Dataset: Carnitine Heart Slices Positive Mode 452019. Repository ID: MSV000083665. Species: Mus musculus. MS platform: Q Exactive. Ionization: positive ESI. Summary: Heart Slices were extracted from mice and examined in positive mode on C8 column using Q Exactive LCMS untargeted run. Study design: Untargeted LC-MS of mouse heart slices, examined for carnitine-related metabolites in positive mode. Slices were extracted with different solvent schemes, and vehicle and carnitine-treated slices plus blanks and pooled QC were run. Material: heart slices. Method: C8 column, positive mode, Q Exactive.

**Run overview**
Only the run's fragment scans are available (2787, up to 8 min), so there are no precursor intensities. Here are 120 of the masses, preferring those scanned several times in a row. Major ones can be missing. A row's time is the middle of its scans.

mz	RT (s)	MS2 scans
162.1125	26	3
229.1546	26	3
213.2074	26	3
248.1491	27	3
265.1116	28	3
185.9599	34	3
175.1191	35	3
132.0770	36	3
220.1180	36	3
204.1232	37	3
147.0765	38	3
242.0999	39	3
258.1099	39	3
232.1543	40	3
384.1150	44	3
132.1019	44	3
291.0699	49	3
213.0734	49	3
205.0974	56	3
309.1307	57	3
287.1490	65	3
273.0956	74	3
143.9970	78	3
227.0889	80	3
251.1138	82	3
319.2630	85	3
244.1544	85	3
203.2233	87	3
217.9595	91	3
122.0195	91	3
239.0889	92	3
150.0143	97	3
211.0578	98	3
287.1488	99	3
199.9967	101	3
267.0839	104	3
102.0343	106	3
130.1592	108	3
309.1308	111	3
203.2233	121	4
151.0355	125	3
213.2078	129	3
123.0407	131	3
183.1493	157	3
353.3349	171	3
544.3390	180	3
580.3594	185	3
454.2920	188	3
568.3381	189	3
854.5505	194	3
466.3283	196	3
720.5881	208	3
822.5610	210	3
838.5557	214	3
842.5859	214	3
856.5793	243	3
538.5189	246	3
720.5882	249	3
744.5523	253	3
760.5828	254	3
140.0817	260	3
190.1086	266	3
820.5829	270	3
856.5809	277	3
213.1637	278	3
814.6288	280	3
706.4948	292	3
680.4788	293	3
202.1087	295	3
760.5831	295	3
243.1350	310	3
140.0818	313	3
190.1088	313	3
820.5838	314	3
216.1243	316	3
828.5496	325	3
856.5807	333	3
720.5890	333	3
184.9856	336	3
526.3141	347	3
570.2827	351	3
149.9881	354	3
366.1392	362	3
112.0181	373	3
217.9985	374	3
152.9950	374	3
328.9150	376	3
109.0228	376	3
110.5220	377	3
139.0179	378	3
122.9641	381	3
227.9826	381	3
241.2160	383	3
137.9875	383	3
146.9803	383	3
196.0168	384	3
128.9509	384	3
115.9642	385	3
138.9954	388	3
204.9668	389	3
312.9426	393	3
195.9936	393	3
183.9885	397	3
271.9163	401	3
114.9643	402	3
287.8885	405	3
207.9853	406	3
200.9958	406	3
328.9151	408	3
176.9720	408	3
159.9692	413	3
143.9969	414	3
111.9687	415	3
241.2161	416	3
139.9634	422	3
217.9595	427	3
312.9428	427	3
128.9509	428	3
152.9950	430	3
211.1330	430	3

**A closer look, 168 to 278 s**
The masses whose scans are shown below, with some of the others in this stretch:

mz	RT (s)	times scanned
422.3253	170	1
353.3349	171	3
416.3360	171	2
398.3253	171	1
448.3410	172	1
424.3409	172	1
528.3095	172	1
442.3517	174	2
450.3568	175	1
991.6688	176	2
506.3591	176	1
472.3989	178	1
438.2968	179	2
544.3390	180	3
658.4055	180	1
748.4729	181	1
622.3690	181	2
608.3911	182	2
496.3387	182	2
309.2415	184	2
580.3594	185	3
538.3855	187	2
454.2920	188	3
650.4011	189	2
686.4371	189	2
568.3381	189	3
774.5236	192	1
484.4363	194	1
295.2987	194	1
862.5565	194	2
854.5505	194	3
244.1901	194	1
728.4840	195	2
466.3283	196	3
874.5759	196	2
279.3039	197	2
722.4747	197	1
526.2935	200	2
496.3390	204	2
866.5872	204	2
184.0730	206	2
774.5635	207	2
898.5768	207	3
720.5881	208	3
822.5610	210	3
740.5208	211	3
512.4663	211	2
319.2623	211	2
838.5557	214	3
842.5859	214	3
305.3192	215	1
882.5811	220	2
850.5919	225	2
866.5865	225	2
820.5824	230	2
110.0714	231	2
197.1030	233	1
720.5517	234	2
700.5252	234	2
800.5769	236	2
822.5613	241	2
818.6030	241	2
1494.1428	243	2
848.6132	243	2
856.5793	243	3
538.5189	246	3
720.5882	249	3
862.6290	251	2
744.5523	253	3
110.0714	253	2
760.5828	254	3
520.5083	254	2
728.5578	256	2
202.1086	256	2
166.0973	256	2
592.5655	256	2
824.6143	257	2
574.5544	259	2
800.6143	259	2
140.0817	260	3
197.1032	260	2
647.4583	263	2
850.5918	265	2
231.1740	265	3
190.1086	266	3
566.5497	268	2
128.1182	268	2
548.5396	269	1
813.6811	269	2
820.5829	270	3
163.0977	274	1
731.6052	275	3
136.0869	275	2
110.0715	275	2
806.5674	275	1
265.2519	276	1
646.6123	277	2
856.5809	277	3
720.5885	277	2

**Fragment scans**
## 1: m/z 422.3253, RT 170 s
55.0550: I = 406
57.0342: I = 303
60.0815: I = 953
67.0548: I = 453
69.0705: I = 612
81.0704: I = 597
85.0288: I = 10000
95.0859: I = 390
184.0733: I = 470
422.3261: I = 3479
[M+H]+ of CAR 18:3, C25H43NO4 (rule-based lipid annotation).
Assigned peaks:
  422.3261 precursor
  85.0288 C4H5O2+
  81.0704 C6H9+
  69.0705 C5H9+
  67.0548 C5H7+
  60.0815 C3H10N+
  55.0550 C4H7+

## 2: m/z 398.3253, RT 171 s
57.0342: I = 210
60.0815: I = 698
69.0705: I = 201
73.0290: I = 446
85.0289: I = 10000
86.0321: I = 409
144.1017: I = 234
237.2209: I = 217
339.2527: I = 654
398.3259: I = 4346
CAR 16:1, C23H43NO4, [M+H]+; acylcarnitine by its class-specific fragments.
Assigned peaks:
  398.3259 precursor
  339.2527 C20H35O4+
  85.0289 C4H5O2+
  73.0290 C3H5O2+
  60.0815 C3H10N+

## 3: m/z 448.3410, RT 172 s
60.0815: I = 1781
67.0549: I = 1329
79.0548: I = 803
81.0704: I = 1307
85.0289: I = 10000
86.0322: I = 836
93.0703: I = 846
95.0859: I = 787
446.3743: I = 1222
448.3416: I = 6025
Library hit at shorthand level: CAR 20:4 | C27H45NO4 | [M+H]+.
Assigned peaks:
  448.3416 precursor
  95.0859 C7H11+
  93.0703 C7H9+
  85.0289 C4H5O2+
  81.0704 C6H9+
  79.0548 C6H7+
  67.0549 C5H7+
  60.0815 C3H10N+

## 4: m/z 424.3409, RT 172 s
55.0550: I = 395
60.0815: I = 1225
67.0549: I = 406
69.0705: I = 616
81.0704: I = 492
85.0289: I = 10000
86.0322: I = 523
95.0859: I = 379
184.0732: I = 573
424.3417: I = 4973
Composition C25H46NO4+; not identified further. (p = 0.99). Likely class: Fatty Acyls.
Assigned peaks:
  424.3417 precursor
  85.0289 C4H5O2+
  81.0704 C6H9+
  69.0705 C5H9+
  67.0549 C5H7+
  60.0815 C3H10N+

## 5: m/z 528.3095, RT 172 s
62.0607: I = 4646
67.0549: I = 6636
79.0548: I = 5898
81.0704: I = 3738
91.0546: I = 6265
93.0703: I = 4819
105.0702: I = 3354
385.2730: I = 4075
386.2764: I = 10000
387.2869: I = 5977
Composition C27H47NO7P+; not identified further. (p = 0.99). Likely class: Glycerophospholipids.
Assigned peaks:
  105.0702 C8H9+
  93.0703 C7H9+
  91.0546 C7H7+
  81.0704 C6H9+
  79.0548 C6H7+
  67.0549 C5H7+
  62.0607 C2H8NO+

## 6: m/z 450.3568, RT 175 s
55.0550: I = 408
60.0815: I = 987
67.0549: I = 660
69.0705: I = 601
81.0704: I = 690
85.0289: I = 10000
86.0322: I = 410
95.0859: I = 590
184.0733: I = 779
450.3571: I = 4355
[M+H]+ of CAR 20:3, C27H47NO4 (rule-based lipid annotation).
Assigned peaks:
  450.3571 precursor
  95.0859 C7H11+
  85.0289 C4H5O2+
  81.0704 C6H9+
  69.0705 C5H9+
  67.0549 C5H7+
  60.0815 C3H10N+
  55.0550 C4H7+

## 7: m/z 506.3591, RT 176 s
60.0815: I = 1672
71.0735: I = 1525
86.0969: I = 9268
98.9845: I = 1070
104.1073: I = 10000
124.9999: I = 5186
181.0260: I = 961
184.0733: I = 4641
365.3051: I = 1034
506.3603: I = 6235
Likely formula C26H52NO6P ([M+H]+, ion C26H53NO6P+). (p = 0.93). Likely class: Glycerophospholipids.
Assigned peaks:
  506.3603 precursor
  365.3051 C23H41O3+
  184.0733 C5H15NO4P+
  181.0260 C5H10O5P+
  124.9999 C2H6O4P+
  104.1073 C5H14NO+
  98.9845 H4O4P+
  86.0969 C5H12N+
  60.0815 C3H10N+

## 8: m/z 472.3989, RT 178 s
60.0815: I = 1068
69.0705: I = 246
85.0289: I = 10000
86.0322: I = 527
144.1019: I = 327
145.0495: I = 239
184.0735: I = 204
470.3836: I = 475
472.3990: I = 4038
Level 3: CAR 20:0;O | C27H53NO5 | [M+H]+.
Assigned peaks:
  472.3990 precursor
  85.0289 C4H5O2+
  60.0815 C3H10N+

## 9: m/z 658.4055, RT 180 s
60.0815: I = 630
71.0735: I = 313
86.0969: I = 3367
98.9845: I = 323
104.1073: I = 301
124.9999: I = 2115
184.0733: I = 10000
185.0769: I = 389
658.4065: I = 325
Composition C32H62NNaO9P+; not identified further. (p = 0.97). Likely class: Glycerophospholipids. Another ion of the same compound would help confirm this.
Assigned peaks:
  658.4065 precursor
  86.0969 C5H12N+
  60.0815 C3H10N+

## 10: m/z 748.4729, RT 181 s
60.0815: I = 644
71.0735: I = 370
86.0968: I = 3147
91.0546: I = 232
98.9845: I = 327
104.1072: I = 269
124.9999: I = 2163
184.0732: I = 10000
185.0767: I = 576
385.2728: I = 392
Tentatively the lipid PC 30:3;O3 (C38H70NO11P, [M+H]+). (p = 0.61).
Assigned peaks:
  184.0732 C5H15NO4P+
  124.9999 C2H6O4P+
  86.0968 C5H12N+
  60.0815 C3H10N+

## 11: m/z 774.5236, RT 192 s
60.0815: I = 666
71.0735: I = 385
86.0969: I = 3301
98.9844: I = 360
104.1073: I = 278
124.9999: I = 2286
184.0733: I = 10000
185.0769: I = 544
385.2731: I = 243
By mass alone: 86.0969 C5H12N+, 60.0815 C3H10N+.

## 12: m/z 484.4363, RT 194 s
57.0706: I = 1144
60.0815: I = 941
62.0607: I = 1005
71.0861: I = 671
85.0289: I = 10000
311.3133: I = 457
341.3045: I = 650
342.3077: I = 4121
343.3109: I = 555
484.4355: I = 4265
CAR 22:0, C29H57NO4, [M+H]+; acylcarnitine by its class-specific fragments.
Assigned peaks:
  484.4355 precursor
  341.3045 C21H41O3+
  85.0289 C4H5O2+
  71.0861 C5H11+
  62.0607 C2H8NO+
  60.0815 C3H10N+
  57.0706 C4H9+

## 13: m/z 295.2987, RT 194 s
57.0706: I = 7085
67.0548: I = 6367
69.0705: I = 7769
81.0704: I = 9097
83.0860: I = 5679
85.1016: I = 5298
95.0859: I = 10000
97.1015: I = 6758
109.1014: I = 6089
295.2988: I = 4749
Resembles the [M+H]+ spectrum of FA 22:1 (m/z 339.3258); the precursor differs by -C2H4O. That gives C20H38O ([M+H]+). The scaffold is a hypothesis.
Assigned peaks:
  295.2988 precursor
  109.1014 C8H13+
  97.1015 C7H13+
  95.0859 C7H11+
  85.1016 C6H13+
  83.0860 C6H11+
  81.0704 C6H9+
  69.0705 C5H9+
  67.0548 C5H7+
  57.0706 C4H9+

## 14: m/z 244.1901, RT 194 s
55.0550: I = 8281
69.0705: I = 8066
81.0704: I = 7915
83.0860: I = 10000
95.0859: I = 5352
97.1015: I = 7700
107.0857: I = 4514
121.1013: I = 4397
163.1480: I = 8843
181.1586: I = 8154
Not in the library, but it fragments like Brassylic acid (O=C(O)CCCCCCCCCCCC(=O)O) offset by -0.9840 = +HN -O. Formula C13H25NO3, [M+H]+. Suggests O replaced by NH (such as acid to amide). The link is tentative.
Assigned peaks:
  181.1586 C12H21O+
  163.1480 C12H19+
  121.1013 C9H13+
  107.0857 C8H11+
  97.1015 C7H13+
  95.0859 C7H11+
  83.0860 C6H11+
  81.0704 C6H9+
  69.0705 C5H9+
  55.0550 C4H7+

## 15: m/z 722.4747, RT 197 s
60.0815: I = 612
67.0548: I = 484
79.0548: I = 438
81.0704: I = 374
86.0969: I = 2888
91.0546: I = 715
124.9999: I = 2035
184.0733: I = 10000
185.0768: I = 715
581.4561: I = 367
PC 32:6, C40H68NO8P, [M+H]+; phosphatidylcholine by its class-specific fragments.
Assigned peaks:
  184.0733 C5H15NO4P+
  124.9999 C2H6O4P+
  91.0546 C7H7+
  86.0969 C5H12N+
  79.0548 C6H7+
  67.0548 C5H7+
  60.0815 C3H10N+

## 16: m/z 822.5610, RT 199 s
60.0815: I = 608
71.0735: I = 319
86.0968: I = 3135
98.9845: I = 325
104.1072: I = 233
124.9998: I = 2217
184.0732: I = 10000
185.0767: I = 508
Likely formula C46H80NO9P ([M+H]+, ion C46H81NO9P+). (p = 0.91). Likely class: Glycerophospholipids.
Assigned peaks:
  184.0732 C5H15NO4P+
  124.9998 C2H6O4P+
  86.0968 C5H12N+
  60.0815 C3H10N+

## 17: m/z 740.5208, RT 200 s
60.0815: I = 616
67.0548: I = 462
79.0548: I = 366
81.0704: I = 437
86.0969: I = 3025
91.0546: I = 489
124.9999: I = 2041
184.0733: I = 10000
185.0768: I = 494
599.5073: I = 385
Composition C41H75NO8P+; not identified further. (p = 1.00). Likely class: Glycerophospholipids.
Assigned peaks:
  184.0733 C5H15NO4P+
  124.9999 C2H6O4P+
  91.0546 C7H7+
  86.0969 C5H12N+
  81.0704 C6H9+
  67.0548 C5H7+
  60.0815 C3H10N+

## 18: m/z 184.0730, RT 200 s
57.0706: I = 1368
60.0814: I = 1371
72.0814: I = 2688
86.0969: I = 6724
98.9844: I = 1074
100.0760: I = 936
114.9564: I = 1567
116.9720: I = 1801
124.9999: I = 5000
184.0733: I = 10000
Composition C5H15NO4P+; not identified further. May be an in-source fragment. (p = 0.99).
Assigned peaks:
  184.0733 precursor
  124.9999 C2H6O4P+
  100.0760 C5H10NO+
  98.9844 H4O4P+
  86.0969 C5H12N+
  72.0814 C4H10N+
  60.0814 C3H10N+
  57.0706 C4H9+

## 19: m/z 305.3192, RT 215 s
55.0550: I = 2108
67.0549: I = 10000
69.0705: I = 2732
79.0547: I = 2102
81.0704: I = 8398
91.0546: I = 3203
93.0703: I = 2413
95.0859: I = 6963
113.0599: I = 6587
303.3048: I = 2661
Composition C22H41+; not identified further. (p = 0.98).
Assigned peaks:
  95.0859 C7H11+
  93.0703 C7H9+
  81.0704 C6H9+
  79.0547 C6H7+
  69.0705 C5H9+
  67.0549 C5H7+
  55.0550 C4H7+

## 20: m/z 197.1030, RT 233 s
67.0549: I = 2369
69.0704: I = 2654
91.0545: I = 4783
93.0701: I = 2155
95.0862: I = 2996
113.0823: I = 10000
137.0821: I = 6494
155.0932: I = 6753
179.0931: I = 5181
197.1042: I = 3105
Likely formula C8H12N4O2 ([M+H]+, ion C8H13N4O2+). (p = 0.77).
Ranked candidates for C8H12N4O2 [M+H]+:
  N-acetyl-N-(5-amino-3-methylimidazol-4-yl)acetamide, CC(=O)N(C(C)=O)c1c(N)ncn1C, p=0.07
  CC(=O)Nc1c(N)n2n(c1=O)CCC2 (in silico), p=0.04
  none of these, p=0.89
Assigned peaks:
  197.1042 precursor
  179.0931 C8H11N4O+
  155.0932 C6H11N4O+
  137.0821 C6H9N4+
  113.0823 C4H9N4+
  69.0704 C5H9+
  67.0549 C5H7+

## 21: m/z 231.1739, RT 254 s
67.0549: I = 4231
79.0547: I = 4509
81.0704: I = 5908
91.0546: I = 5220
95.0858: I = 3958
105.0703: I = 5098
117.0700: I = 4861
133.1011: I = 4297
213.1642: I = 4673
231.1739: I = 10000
Composition C16H23O+; not identified further. (p = 1.00).
Assigned peaks:
  231.1739 precursor
  213.1642 C16H21+
  133.1011 C10H13+
  117.0700 C9H9+
  105.0703 C8H9+
  95.0858 C7H11+
  91.0546 C7H7+
  81.0704 C6H9+
  79.0547 C6H7+
  67.0549 C5H7+

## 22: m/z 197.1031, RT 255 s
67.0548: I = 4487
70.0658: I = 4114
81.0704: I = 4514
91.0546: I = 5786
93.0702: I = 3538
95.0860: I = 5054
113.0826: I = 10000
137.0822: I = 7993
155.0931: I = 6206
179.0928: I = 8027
Likely formula C8H12N4O2 ([M+H]+, ion C8H13N4O2+). (p = 0.78).
Assigned peaks:
  179.0928 C8H11N4O+
  155.0931 C6H11N4O+
  137.0822 C6H9N4+
  113.0826 C4H9N4+
  81.0704 C6H9+
  70.0658 C4H8N+
  67.0548 C5H7+

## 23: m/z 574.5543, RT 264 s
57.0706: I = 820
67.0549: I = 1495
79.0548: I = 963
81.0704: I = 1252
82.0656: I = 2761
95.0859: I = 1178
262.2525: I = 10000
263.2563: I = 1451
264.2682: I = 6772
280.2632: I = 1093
[M+H-H2O]+ of Cer 38:2;O2, C38H73NO3 (rule-based lipid annotation).
Assigned peaks:
  280.2632 C18H34NO+
  264.2682 C18H34N+
  262.2525 C18H32N+
  95.0859 C7H11+
  82.0656 C5H8N+
  81.0704 C6H9+
  79.0548 C6H7+
  67.0549 C5H7+
  57.0706 C4H9+

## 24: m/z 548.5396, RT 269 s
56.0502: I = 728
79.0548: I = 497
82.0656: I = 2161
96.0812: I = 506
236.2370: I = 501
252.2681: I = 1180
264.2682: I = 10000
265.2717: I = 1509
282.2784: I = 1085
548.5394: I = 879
[M+H-H2O]+ of Cer 18:1;O2/18:0, C36H71NO3 (rule-based lipid annotation).
Assigned peaks:
  548.5394 precursor
  264.2682 C18H34N+
  252.2681 C17H34N+
  236.2370 C16H30N+
  96.0812 C6H10N+
  82.0656 C5H8N+
  79.0548 C6H7+
  56.0502 C3H6N+

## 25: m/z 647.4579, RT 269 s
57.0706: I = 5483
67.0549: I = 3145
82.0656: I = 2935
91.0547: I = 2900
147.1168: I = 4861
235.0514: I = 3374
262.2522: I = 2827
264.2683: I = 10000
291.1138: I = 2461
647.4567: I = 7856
Likely formula C42H63O3P ([M+H]+, ion C42H64O3P+). (p = 0.87). Likely class: Benzene and substituted derivatives.
Assigned peaks:
  647.4567 precursor
  235.0514 C12H12O3P+
  147.1168 C11H15+
  91.0547 C7H7+
  67.0549 C5H7+
  57.0706 C4H9+

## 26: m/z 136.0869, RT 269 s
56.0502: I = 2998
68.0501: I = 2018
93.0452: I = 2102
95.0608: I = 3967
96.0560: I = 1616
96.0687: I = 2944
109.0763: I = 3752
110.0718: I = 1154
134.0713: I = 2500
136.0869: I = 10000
Composition C7H10N3+; not identified further. (p = 1.00).
Assigned peaks:
  136.0869 precursor
  110.0718 C5H8N3+
  109.0763 C6H9N2+
  96.0560 C4H6N3+
  95.0608 C5H7N2+
  93.0452 C5H5N2+
  68.0501 C4H6N+
  56.0502 C3H6N+

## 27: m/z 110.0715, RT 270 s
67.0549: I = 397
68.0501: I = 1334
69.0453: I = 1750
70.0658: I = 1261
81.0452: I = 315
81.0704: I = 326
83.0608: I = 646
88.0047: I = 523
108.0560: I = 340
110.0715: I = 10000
Composition C5H8N3+; not identified further. (p = 1.00).
Assigned peaks:
  110.0715 precursor
  83.0608 C4H7N2+
  81.0452 C4H5N2+
  70.0658 C4H8N+
  69.0453 C3H5N2+
  68.0501 C4H6N+

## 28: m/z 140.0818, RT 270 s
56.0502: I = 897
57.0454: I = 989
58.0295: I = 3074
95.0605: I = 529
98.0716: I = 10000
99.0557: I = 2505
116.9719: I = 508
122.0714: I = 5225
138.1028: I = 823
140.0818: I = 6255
Likely formula C6H9N3O ([M+H]+, ion C6H10N3O+). (p = 0.85).
Assigned peaks:
  140.0818 precursor
  122.0714 C6H8N3+
  99.0557 C4H7N2O+
  98.0716 C4H8N3+
  95.0605 C5H7N2+
  58.0295 C2H4NO+
  57.0454 C2H5N2+
  56.0502 C3H6N+

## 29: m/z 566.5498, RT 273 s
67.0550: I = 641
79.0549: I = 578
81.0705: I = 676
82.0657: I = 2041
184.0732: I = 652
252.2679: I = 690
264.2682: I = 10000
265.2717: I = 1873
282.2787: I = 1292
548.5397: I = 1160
Appears at about the same time as scan 24, and together they fit one molecule, C36H71NO3, as [M+H-H2O]+ there and [M+H]+ here. Lipid: Cer 18:1;O2/18:0 (C36H71NO3, [M+H]+).
Assigned peaks:
  548.5397 C36H70NO2+
  282.2787 C18H36NO+
  264.2682 C18H34N+
  82.0657 C5H8N+
  81.0705 C6H9+
  79.0549 C6H7+
  67.0550 C5H7+

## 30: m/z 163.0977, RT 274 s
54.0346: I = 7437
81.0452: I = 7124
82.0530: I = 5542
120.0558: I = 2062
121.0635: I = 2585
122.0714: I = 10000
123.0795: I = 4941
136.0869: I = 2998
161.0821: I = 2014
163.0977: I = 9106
Composition C8H11N4+; not identified further. (p = 1.00).
Assigned peaks:
  163.0977 precursor
  136.0869 C7H10N3+
  123.0795 C6H9N3+•
  122.0714 C6H8N3+
  121.0635 C6H7N3+•
  120.0558 C6H6N3+
  81.0452 C4H5N2+
  54.0346 C3H4N+

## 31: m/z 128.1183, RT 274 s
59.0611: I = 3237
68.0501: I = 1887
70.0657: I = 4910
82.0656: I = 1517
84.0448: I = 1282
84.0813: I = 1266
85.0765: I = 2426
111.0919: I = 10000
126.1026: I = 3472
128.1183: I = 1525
Composition C6H14N3+; not identified further. (p = 0.99).
Assigned peaks:
  128.1183 precursor
  111.0919 C6H11N2+
  85.0765 C4H9N2+
  84.0813 C5H10N+
  82.0656 C5H8N+
  70.0657 C4H8N+
  68.0501 C4H6N+
  59.0611 C2H7N2+

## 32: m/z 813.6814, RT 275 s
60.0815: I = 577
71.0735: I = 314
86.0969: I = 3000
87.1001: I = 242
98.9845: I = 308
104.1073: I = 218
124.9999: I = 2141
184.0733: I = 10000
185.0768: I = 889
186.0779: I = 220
sphingomyelin; SM 42:2;O2; C47H93N2O6P; [M+H]+. Sum composition; the individual chains are not resolved.
Assigned peaks:
  184.0733 C5H15NO4P+
  124.9999 C2H6O4P+
  86.0969 C5H12N+
  60.0815 C3H10N+

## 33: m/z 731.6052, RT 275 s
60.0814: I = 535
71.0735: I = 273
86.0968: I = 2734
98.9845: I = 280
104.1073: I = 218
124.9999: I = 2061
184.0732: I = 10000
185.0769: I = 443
SM 36:1;O2, C41H83N2O6P, [M+H]+; sphingomyelin by its class-specific fragments.
Assigned peaks:
  184.0732 C5H15NO4P+
  124.9999 C2H6O4P+
  86.0968 C5H12N+
  60.0814 C3H10N+

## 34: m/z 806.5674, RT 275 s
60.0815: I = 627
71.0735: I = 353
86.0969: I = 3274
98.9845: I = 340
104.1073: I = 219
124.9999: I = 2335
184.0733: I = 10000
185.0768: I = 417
Fragments are those of a phosphatidylcholine. Mass fits PC 38:6, C46H80NO8P, as [M+H]+.
Assigned peaks:
  184.0733 C5H15NO4P+
  124.9999 C2H6O4P+
  86.0969 C5H12N+
  60.0815 C3H10N+

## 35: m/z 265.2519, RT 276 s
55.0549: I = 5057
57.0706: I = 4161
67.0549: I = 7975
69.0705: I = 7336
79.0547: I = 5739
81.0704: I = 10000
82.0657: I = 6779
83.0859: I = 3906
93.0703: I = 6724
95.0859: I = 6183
Composition C18H33O+; not identified further. (p = 1.00).
Assigned peaks:
  95.0859 C7H11+
  93.0703 C7H9+
  83.0859 C6H11+
  81.0704 C6H9+
  79.0547 C6H7+
  69.0705 C5H9+
  67.0549 C5H7+
  57.0706 C4H9+
  55.0549 C4H7+

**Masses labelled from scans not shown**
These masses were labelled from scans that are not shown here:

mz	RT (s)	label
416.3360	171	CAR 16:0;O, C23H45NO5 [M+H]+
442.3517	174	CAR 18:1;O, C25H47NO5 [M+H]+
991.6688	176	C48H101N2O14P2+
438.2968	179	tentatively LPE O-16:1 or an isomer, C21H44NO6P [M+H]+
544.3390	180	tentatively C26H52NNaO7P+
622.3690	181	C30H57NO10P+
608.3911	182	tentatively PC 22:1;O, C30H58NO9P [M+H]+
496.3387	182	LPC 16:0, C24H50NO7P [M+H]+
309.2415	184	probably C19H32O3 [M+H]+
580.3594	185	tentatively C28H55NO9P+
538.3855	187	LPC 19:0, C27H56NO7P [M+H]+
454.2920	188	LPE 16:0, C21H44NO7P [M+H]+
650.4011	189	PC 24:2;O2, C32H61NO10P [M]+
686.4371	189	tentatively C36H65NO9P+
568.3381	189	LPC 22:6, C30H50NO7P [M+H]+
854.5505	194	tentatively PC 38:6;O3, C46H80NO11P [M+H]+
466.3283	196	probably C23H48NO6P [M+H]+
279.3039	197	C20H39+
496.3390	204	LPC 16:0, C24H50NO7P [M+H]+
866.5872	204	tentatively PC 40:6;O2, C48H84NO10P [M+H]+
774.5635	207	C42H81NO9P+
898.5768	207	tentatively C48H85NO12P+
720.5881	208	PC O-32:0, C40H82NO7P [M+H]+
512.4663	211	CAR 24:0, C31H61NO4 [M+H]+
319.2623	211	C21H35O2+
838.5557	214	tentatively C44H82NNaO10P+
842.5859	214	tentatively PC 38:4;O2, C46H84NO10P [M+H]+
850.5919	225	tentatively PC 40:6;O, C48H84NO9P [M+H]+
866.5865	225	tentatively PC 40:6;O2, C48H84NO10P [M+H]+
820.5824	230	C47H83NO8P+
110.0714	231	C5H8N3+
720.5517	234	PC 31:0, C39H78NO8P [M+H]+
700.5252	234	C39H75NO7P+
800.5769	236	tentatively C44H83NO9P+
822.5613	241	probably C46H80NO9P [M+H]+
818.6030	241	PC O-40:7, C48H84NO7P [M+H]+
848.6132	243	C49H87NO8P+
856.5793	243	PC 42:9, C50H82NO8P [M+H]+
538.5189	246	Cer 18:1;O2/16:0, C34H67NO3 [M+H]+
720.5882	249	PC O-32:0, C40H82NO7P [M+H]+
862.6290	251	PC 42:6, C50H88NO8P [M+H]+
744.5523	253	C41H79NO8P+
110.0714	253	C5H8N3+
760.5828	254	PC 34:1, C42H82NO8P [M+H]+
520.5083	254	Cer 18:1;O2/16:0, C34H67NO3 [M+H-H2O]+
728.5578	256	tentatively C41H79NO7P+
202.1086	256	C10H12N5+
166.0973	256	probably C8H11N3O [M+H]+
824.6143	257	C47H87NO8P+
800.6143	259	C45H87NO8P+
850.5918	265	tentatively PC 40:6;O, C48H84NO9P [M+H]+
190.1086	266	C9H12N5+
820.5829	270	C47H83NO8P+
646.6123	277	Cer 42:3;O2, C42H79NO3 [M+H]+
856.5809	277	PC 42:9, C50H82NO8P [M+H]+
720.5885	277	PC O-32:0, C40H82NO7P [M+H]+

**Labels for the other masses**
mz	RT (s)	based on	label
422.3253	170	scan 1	CAR 18:3, C25H43NO4 [M+H]+
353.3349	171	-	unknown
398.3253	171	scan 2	CAR 16:1, C23H43NO4 [M+H]+
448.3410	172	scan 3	putatively CAR 20:4, C27H45NO4 [M+H]+
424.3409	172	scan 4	C25H46NO4+
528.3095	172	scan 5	C27H47NO7P+
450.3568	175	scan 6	CAR 20:3, C27H47NO4 [M+H]+
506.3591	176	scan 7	probably C26H52NO6P [M+H]+
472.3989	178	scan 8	CAR 20:0;O, C27H53NO5 [M+H]+
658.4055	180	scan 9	probably C32H62NNaO9P+
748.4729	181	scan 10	tentatively PC 30:3;O3, C38H70NO11P [M+H]+
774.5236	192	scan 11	unknown
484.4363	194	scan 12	CAR 22:0, C29H57NO4 [M+H]+
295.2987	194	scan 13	probably C20H38O [M+H]+
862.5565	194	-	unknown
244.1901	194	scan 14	probably C13H25NO3 [M+H]+
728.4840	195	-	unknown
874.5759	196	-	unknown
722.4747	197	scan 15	PC 32:6, C40H68NO8P [M+H]+
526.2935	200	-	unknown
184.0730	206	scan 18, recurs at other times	C5H15NO4P+ (perhaps background, or a peak's tail)
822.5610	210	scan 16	probably C46H80NO9P [M+H]+
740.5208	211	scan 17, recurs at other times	C41H75NO8P+ (perhaps background, or a peak's tail)
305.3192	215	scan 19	C22H41+
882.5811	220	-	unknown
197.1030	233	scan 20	probably C8H12N4O2 [M+H]+
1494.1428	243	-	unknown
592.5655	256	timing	probably [M+H]+ of the molecule that gives 574.5544 (Cer 38:2;O2)
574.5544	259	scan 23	Cer 38:2;O2, C38H73NO3 [M+H-H2O]+
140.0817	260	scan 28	probably C6H9N3O [M+H]+
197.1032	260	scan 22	probably C8H12N4O2 [M+H]+
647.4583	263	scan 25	probably C42H63O3P [M+H]+
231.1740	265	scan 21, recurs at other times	C16H23O+ (perhaps background, or a peak's tail)
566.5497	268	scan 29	Cer 18:1;O2/18:0, C36H71NO3 [M+H]+
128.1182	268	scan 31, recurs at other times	C6H14N3+ (perhaps background, or a peak's tail)
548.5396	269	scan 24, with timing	probably [M+H-H2O]+ of the molecule that gives 566.5497 (Cer 18:1;O2/18:0)
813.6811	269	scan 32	SM 42:2;O2, C47H93N2O6P [M+H]+
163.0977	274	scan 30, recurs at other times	C8H11N4+ (perhaps background, or a peak's tail)
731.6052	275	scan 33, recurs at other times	SM 36:1;O2, C41H83N2O6P [M+H]+ (perhaps background, or a peak's tail)
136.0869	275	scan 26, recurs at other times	C7H10N3+ (perhaps background, or a peak's tail)
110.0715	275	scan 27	C5H8N3+
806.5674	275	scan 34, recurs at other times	PC 38:6, C46H80NO8P [M+H]+ (perhaps background, or a peak's tail)
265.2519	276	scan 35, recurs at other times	C18H33O+ (perhaps background, or a peak's tail)

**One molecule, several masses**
- At 259 s, 2 masses probably come from one molecule, Cer 38:2;O2 (C38H73NO3): 574.5544 [M+H-H2O]+ and 592.5655 [M+H]+.
- At 268 s, 2 masses probably come from one molecule, Cer 18:1;O2/18:0 (C36H71NO3): 566.5497 [M+H]+ and 548.5396 [M+H-H2O]+.